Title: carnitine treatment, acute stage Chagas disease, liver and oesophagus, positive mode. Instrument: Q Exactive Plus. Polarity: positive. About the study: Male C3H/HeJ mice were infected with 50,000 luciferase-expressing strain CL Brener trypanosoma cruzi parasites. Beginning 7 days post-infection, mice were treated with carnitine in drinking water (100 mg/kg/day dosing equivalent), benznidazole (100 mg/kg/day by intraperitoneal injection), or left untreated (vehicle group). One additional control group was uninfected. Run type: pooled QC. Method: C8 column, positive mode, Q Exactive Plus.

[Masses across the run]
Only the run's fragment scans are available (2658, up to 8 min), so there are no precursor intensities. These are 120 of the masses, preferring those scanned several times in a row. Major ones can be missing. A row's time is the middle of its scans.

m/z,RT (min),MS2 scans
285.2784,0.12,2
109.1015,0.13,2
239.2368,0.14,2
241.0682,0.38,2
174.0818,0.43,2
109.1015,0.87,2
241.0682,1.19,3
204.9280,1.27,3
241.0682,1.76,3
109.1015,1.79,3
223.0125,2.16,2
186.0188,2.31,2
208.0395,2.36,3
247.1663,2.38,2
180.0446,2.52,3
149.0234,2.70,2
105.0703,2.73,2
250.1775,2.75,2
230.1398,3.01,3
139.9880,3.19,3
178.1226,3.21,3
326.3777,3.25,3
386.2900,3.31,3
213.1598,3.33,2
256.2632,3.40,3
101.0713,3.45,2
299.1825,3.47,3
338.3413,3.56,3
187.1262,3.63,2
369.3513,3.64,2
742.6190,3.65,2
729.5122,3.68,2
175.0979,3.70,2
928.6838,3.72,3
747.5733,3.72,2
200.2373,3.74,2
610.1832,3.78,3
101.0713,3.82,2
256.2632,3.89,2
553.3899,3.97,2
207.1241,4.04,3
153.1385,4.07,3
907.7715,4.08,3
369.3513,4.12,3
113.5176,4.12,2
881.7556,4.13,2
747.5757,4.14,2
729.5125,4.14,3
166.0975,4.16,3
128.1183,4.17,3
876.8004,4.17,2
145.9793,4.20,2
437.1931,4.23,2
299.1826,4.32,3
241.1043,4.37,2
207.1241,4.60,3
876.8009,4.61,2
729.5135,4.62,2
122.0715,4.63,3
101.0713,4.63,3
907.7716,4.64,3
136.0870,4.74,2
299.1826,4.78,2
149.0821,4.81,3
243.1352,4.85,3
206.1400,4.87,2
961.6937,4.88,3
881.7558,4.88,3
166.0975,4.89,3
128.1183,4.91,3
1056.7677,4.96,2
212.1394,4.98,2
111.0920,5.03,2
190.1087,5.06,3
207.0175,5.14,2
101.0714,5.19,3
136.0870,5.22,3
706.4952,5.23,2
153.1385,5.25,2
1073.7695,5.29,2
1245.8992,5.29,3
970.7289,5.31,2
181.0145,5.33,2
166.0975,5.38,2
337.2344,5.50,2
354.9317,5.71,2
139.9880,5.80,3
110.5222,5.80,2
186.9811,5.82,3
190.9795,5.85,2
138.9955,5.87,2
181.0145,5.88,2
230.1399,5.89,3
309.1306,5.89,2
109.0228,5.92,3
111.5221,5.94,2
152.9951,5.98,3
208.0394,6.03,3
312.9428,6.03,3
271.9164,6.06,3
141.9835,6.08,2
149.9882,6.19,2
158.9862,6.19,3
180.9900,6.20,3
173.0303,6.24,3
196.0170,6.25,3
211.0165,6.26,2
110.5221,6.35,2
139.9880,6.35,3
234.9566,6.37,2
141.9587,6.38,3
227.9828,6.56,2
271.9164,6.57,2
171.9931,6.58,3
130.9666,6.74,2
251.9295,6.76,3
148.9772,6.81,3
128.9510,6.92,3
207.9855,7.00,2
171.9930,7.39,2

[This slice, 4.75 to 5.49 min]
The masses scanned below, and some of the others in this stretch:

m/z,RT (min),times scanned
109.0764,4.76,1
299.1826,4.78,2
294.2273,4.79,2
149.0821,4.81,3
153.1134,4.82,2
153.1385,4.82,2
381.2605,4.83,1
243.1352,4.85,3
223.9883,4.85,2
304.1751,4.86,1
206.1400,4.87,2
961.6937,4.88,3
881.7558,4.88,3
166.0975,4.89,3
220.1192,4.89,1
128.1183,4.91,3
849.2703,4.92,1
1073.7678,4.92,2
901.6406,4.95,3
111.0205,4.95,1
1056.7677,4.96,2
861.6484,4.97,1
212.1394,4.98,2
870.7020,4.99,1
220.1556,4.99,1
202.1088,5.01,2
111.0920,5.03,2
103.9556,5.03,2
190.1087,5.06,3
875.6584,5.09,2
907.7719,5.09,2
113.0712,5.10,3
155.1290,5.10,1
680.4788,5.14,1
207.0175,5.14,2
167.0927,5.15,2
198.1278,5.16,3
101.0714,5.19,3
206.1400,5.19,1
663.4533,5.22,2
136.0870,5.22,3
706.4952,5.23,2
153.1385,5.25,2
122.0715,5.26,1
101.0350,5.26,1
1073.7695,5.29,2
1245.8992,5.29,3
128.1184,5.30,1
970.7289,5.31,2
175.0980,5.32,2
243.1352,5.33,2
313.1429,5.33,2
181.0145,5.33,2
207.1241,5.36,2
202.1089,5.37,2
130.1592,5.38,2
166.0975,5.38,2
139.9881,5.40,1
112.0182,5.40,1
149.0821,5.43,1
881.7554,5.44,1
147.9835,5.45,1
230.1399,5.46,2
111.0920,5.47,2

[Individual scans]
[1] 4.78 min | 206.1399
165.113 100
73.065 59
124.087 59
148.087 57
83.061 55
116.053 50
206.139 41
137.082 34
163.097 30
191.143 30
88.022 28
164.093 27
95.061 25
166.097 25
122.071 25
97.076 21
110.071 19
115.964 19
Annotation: Ion formula C10H16N5+; adduct and structure open. This scan alone may not settle the call.
Peaks: 83.061 C4H7N2+ (C6H9N3 lost); 95.061 C5H7N2+ (C5H9N3 lost); 97.076 C5H9N2+ (C5H7N3 lost); 110.071 C5H8N3+ (C5H8N2 lost); 122.071 C6H8N3+ (C4H8N2 lost); 124.087 C6H10N3+ (C4H6N2 lost); 137.082 C6H9N4+ (C4H7N lost); 148.087 C8H10N3+ (C2H6N2 lost); 163.097 C8H11N4+ (C2H5N lost); 164.093 C7H10N5+ (C3H6 lost); 165.113 C8H13N4+ (C2H3N lost); 206.139 precursor

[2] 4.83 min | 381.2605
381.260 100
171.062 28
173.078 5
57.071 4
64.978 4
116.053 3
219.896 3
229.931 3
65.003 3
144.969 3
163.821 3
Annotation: Best ion formula, uncertain: C20H38NaO5+. This ion alone may not settle the call.
Peaks: 57.071 C4H9+; 171.062 C6H12NaO4+; 173.078 C6H14NaO4+; 381.260 precursor

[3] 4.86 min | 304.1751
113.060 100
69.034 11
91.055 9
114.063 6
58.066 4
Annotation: Likely C=C(C)C(=O)OCCOCCOCCOC(=O)C(=C)C (C14H22O6, [M+NH4]+). Class: Carboxylic acids and derivatives.
Possible structures for C14H22O6 [M+NH4]+ (probability): C=C(C)C(=O)OCCOCCOCCOC(=O)C(=C)C (75%); something else (25%)
Peaks: 69.034 C4H5O+ from *C(=O)C(=C)C; 91.055 C7H7+; 113.060 C6H9O2+ from *CCOC(=O)C(=C)C

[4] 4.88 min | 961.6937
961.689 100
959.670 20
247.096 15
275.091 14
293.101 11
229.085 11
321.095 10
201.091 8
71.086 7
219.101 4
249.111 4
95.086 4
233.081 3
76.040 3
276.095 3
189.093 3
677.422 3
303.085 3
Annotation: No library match. Formula: undetermined. Fragments with one fitting formula: 95.086 C7H11+, 76.040 C2H6NO2+, 71.086 C5H11+.

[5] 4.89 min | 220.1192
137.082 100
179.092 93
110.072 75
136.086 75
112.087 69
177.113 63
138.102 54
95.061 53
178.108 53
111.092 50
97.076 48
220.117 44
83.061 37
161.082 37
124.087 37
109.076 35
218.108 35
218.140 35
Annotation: Best ion formula, uncertain: C10H14N5O+.
Peaks: 83.061 C4H7N2+ (C6H7N3O lost); 95.061 C5H7N2+ (C5H7N3O lost); 97.076 C5H9N2+ (C5H5N3O lost); 109.076 C6H9N2+ (C4H5N3O lost); 110.072 C5H8N3+ (C5H6N2O lost); 111.092 C6H11N2+ (C4H3N3O lost); 112.087 C5H10N3+ (C5H4N2O lost); 124.087 C6H10N3+ (C4H4N2O lost); 136.086 C7H10N3+ (C3H4N2O lost); 137.082 C6H9N4+ (C4H5NO lost); 138.102 C7H12N3+ (C3H2N2O lost); 161.082 C8H9N4+ (C2H5NO lost); 178.108 C8H12N5+ (C2H2O lost); 179.092 C8H11N4O+ (C2H3N lost); 220.117 precursor

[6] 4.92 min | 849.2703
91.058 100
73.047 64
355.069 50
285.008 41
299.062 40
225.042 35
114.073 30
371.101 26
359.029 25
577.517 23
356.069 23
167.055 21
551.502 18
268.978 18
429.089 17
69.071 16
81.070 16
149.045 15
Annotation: Likely siloxane background ion.

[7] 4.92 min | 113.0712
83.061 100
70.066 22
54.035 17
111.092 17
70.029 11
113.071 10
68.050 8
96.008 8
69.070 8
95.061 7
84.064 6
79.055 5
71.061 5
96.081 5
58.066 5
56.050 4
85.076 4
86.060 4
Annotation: Likely formula C5H8N2O ([M+H]+, ion C5H9N2O+).
Peaks: 54.035 C3H4N+ (C2H5NO lost); 56.050 C3H6N+ (C2H3NO lost); 58.066 C3H8N+ (C2HNO lost); 68.050 C4H6N+ (CH3NO lost); 70.029 C3H4NO+ (C2H5N lost); 70.066 C4H8N+ (HNCO lost); 71.061 C3H7N2+ (C2H2O lost); 83.061 C4H7N2+ (CH2O lost); 85.076 C4H9N2+ (CO lost); 86.060 C4H8NO+ (HCN lost); 95.061 C5H7N2+ (H2O lost); 113.071 precursor

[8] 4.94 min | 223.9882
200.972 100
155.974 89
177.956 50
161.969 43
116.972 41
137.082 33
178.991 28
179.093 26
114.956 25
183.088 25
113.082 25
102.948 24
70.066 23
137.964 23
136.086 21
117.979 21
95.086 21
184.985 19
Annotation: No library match. Formula: undetermined.

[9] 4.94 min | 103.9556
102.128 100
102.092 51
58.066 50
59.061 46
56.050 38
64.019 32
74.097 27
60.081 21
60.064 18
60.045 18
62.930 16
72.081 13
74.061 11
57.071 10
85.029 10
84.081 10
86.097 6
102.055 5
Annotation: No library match. Formula: undetermined.

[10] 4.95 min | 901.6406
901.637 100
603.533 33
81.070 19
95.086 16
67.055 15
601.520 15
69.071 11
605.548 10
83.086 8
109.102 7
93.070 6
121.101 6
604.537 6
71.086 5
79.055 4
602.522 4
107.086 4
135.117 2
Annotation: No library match. Formula: undetermined. Fragments with one fitting formula: 135.117 C10H15+, 121.101 C9H13+, 109.102 C8H13+, 107.086 C8H11+, 95.086 C7H11+, 93.070 C7H9+, 83.086 C6H11+, 81.070 C6H9+, 79.055 C6H7+, 71.086 C5H11+, 69.071 C5H9+, 67.055 C5H7+.

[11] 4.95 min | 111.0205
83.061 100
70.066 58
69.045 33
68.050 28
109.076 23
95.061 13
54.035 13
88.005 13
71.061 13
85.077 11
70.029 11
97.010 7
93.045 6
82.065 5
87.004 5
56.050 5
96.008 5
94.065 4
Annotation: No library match. Formula: undetermined.

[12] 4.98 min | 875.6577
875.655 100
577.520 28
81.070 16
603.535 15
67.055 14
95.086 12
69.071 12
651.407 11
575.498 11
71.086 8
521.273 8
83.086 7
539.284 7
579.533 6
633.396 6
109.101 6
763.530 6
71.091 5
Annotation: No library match. Formula: undetermined. Fragments with one fitting formula: 109.101 C8H13+, 95.086 C7H11+, 83.086 C6H11+, 81.070 C6H9+, 71.086 C5H11+, 69.071 C5H9+, 67.055 C5H7+.

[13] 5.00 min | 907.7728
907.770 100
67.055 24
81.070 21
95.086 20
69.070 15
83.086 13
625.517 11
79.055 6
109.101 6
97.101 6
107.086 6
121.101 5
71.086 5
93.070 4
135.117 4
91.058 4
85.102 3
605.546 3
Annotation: Best ion formula, uncertain: C57H104NaO6+.
Peaks: 67.055 C5H7+; 69.070 C5H9+; 71.086 C5H11+; 79.055 C6H7+; 81.070 C6H9+; 83.086 C6H11+; 85.102 C6H13+; 93.070 C7H9+; 95.086 C7H11+; 97.101 C7H13+; 107.086 C8H11+; 109.101 C8H13+; 121.101 C9H13+; 135.117 C10H15+; 605.546 C37H74NaO4+; 907.770 precursor

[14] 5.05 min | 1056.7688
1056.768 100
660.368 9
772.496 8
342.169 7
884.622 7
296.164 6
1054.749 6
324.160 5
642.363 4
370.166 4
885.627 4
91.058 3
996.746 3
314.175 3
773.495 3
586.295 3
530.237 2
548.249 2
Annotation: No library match. Formula: undetermined. Losses from the precursor: C2H4O2 to 996.746.

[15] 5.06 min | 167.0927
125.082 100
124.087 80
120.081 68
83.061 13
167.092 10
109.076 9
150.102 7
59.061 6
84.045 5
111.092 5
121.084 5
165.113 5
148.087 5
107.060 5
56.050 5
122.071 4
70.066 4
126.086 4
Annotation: Ion formula C7H11N4O+; adduct and structure open.
Peaks: 56.050 C3H6N+ (C4H5N3O lost); 59.061 C2H7N2+ (C5H4N2O lost); 70.066 C4H8N+ (C3H3N3O lost); 83.061 C4H7N2+ (C3H4N2O lost); 84.045 C4H6NO+ (C3H5N3 lost); 107.060 C6H7N2+ (CH4N2O lost); 109.076 C6H9N2+ (CH2N2O lost); 111.092 C6H11N2+ (CN2O lost); 122.071 C6H8N3+ (CH3NO lost); 124.087 C6H10N3+ (HNCO lost); 125.082 C5H9N4+ (C2H2O lost); 167.092 precursor

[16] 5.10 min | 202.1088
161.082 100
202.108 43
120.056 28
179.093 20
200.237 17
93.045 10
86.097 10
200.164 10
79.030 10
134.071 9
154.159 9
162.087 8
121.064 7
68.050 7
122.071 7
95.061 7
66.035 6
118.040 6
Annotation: Ion formula C10H12N5+; adduct and structure open.
Peaks: 66.035 C4H4N+ (C6H8N4 lost); 68.050 C4H6N+ (C6H6N4 lost); 79.030 C4H3N2+ (C6H9N3 lost); 93.045 C5H5N2+ (C5H7N3 lost); 95.061 C5H7N2+ (C5H5N3 lost); 118.040 C6H4N3+ (C4H8N2 lost); 120.056 C6H6N3+ (C4H6N2 lost); 122.071 C6H8N3+ (C4H4N2 lost); 134.071 C7H8N3+ (C3H4N2 lost); 161.082 C8H9N4+ (C2H3N lost); 202.108 precursor

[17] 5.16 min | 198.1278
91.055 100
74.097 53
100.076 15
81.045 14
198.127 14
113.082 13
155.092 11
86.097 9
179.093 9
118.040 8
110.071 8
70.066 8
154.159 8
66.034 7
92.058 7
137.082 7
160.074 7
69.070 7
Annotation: Ion formula C14H16N+; adduct and structure open.

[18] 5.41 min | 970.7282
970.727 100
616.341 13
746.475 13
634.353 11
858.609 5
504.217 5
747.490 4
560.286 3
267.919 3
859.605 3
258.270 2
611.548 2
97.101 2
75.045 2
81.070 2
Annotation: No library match. Formula: undetermined. Fragments with one fitting formula: 97.101 C7H13+, 81.070 C6H9+.

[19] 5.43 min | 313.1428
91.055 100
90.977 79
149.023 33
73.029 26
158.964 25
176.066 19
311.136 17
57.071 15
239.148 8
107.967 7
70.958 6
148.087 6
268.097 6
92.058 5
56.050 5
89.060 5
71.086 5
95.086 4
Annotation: [M+H]+ of C19H20O4; a weak lead is Benzyl butyl phthalate, CCCCOC(=O)c1ccccc1C(=O)OCc1ccccc1 or something close to it. Class: Benzene and substituted derivatives. This scan alone may not settle the call.
Possible structures for C19H20O4 [M+H]+ (probability): Benzyl butyl phthalate, CCCCOC(=O)c1ccccc1C(=O)OCc1ccccc1 (32%); something else (68%)
Peaks: 57.071 C4H9+; 71.086 C5H11+; 73.029 C3H5O2+; 91.055 C7H7+; 149.023 C8H5O3+ (C11H16O lost)

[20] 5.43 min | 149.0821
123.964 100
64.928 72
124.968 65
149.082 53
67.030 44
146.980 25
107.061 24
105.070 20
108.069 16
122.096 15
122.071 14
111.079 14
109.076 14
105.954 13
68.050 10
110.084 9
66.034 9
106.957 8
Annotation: Best ion formula, uncertain: C7H9N4+. Much of the strong signal is not assigned to this ion.

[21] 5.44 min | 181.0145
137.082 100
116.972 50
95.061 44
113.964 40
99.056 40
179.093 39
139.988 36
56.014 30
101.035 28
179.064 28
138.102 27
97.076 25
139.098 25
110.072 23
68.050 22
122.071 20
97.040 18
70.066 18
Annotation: Likely inorganic or metal-containing ion. This scan alone may not settle the call.

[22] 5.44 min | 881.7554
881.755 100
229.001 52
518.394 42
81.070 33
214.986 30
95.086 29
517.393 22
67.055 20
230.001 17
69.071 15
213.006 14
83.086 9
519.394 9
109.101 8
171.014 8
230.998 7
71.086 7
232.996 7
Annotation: Best ion formula, uncertain: C55H102NaO6+.
Peaks: 67.055 C5H7+; 69.071 C5H9+; 71.086 C5H11+; 81.070 C6H9+; 83.086 C6H11+; 95.086 C7H11+; 109.101 C8H13+; 881.755 precursor

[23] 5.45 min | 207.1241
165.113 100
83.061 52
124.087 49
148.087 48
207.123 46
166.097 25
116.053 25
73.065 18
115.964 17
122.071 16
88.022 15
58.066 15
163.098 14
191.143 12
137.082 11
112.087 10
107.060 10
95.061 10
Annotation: Best ion formula, uncertain: C10H15N4O+.
Peaks: 58.066 C3H8N+ (C7H7N3O lost); 73.065 C4H9O+ (C6H6N4 lost); 83.061 C4H7N2+ (C6H8N2O lost); 95.061 C5H7N2+ (C5H8N2O lost); 107.060 C6H7N2+ (C4H8N2O lost); 112.087 C5H10N3+ (C5H5NO lost); 122.071 C6H8N3+ (C4H7NO lost); 124.087 C6H10N3+ (C4H5NO lost); 137.082 C6H9N4+ (C4H6O lost); 148.087 C8H10N3+ (C2H5NO lost); 163.098 C8H11N4+ (C2H4O lost); 165.113 C8H13N4+ (C2H2O lost); 166.097 C8H12N3O+ (C2H3N lost); 207.123 precursor

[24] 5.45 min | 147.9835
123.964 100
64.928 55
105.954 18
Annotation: Likely inorganic or metal-containing ion.

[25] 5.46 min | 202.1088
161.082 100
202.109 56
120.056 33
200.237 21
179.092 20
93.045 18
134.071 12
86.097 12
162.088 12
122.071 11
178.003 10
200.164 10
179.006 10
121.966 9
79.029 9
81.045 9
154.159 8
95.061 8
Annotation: Ion formula C10H12N5+; adduct and structure open.
Peaks: 79.029 C4H3N2+ (C6H9N3 lost); 81.045 C4H5N2+ (C6H7N3 lost); 93.045 C5H5N2+ (C5H7N3 lost); 95.061 C5H7N2+ (C5H5N3 lost); 120.056 C6H6N3+ (C4H6N2 lost); 122.071 C6H8N3+ (C4H4N2 lost); 134.071 C7H8N3+ (C3H4N2 lost); 161.082 C8H9N4+ (C2H3N lost); 202.109 precursor

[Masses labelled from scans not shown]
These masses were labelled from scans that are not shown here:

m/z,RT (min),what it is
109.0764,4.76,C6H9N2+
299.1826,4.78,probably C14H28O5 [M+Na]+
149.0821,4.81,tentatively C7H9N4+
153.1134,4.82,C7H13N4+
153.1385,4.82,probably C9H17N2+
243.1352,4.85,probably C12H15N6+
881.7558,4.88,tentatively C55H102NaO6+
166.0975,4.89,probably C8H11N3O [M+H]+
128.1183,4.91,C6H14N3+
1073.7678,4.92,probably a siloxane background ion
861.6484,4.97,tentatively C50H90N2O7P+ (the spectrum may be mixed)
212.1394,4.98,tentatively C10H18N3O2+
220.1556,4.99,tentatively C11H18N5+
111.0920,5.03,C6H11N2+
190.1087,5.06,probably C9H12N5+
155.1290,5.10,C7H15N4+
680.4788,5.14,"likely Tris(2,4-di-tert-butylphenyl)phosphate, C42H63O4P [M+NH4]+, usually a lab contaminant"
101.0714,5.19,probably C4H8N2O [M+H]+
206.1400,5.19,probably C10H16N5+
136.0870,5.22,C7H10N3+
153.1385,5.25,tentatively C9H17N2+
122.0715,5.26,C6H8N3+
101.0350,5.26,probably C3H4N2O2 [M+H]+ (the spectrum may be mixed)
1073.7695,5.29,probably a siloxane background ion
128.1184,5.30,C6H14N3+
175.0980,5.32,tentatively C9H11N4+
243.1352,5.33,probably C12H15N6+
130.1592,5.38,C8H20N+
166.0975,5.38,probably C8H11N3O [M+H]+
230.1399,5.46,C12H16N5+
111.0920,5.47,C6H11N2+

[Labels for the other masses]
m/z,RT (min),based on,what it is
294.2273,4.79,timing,probably [M+NH4]+ of the molecule that gives 299.1826 (C14H28O5)
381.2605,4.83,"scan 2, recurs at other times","tentatively C20H38NaO5+ (perhaps background, or a peak's tail)"
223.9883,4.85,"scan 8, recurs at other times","unlabelled (perhaps background, or a peak's tail)"
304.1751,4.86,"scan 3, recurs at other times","likely C=C(C)C(=O)OCCOCCOCCOC(=O)C(=C)C, C14H22O6 [M+NH4]+, usually a lab contaminant (perhaps background, or a peak's tail)"
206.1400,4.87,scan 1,probably C10H16N5+
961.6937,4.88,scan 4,unlabelled
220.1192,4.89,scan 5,tentatively C10H14N5O+
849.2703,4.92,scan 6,probably a siloxane background ion
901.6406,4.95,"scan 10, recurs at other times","unlabelled (perhaps background, or a peak's tail)"
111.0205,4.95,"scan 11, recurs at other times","unlabelled (perhaps background, or a peak's tail)"
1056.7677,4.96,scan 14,unlabelled
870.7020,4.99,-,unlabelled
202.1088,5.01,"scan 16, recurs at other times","C10H12N5+ (perhaps background, or a peak's tail)"
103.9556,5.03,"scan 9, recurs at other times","unlabelled (perhaps background, or a peak's tail)"
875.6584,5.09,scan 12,unlabelled
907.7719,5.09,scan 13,tentatively C57H104NaO6+
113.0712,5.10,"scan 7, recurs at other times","probably C5H8N2O [M+H]+ (perhaps background, or a peak's tail)"
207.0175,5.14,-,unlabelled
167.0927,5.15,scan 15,C7H11N4O+
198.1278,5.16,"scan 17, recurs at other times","probably C14H16N+ (perhaps background, or a peak's tail)"
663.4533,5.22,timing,"probably [M+H]+ of the molecule that gives 680.4788 (likely Tris(2,4-di-tert-butylphenyl)phosphate), usually a lab contaminant"
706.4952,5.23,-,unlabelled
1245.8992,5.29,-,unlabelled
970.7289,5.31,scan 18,unlabelled
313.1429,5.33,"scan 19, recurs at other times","tentatively Benzyl butyl phthalate or an isomer, C19H20O4 [M+H]+, usually a lab contaminant (perhaps background, or a peak's tail)"
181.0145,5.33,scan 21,probably an inorganic or metal-containing ion
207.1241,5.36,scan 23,tentatively C10H15N4O+
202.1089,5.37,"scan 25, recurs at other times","C10H12N5+ (perhaps background, or a peak's tail)"
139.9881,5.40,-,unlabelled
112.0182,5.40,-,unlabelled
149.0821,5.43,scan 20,tentatively C7H9N4+ (the spectrum may be mixed)
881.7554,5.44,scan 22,tentatively C55H102NaO6+
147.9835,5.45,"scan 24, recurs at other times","probably an inorganic or metal-containing ion (perhaps background, or a peak's tail)"

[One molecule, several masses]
- At 4.78 min, 2 masses probably come from one molecule, C14H28O5: 299.1826 [M+Na]+ and 294.2273 [M+NH4]+.
- At 5.14 min, 2 masses probably come from one molecule, likely Tris(2,4-di-tert-butylphenyl)phosphate (C42H63O4P), usually a lab contaminant: 680.4788 [M+NH4]+ and 663.4533 [M+H]+.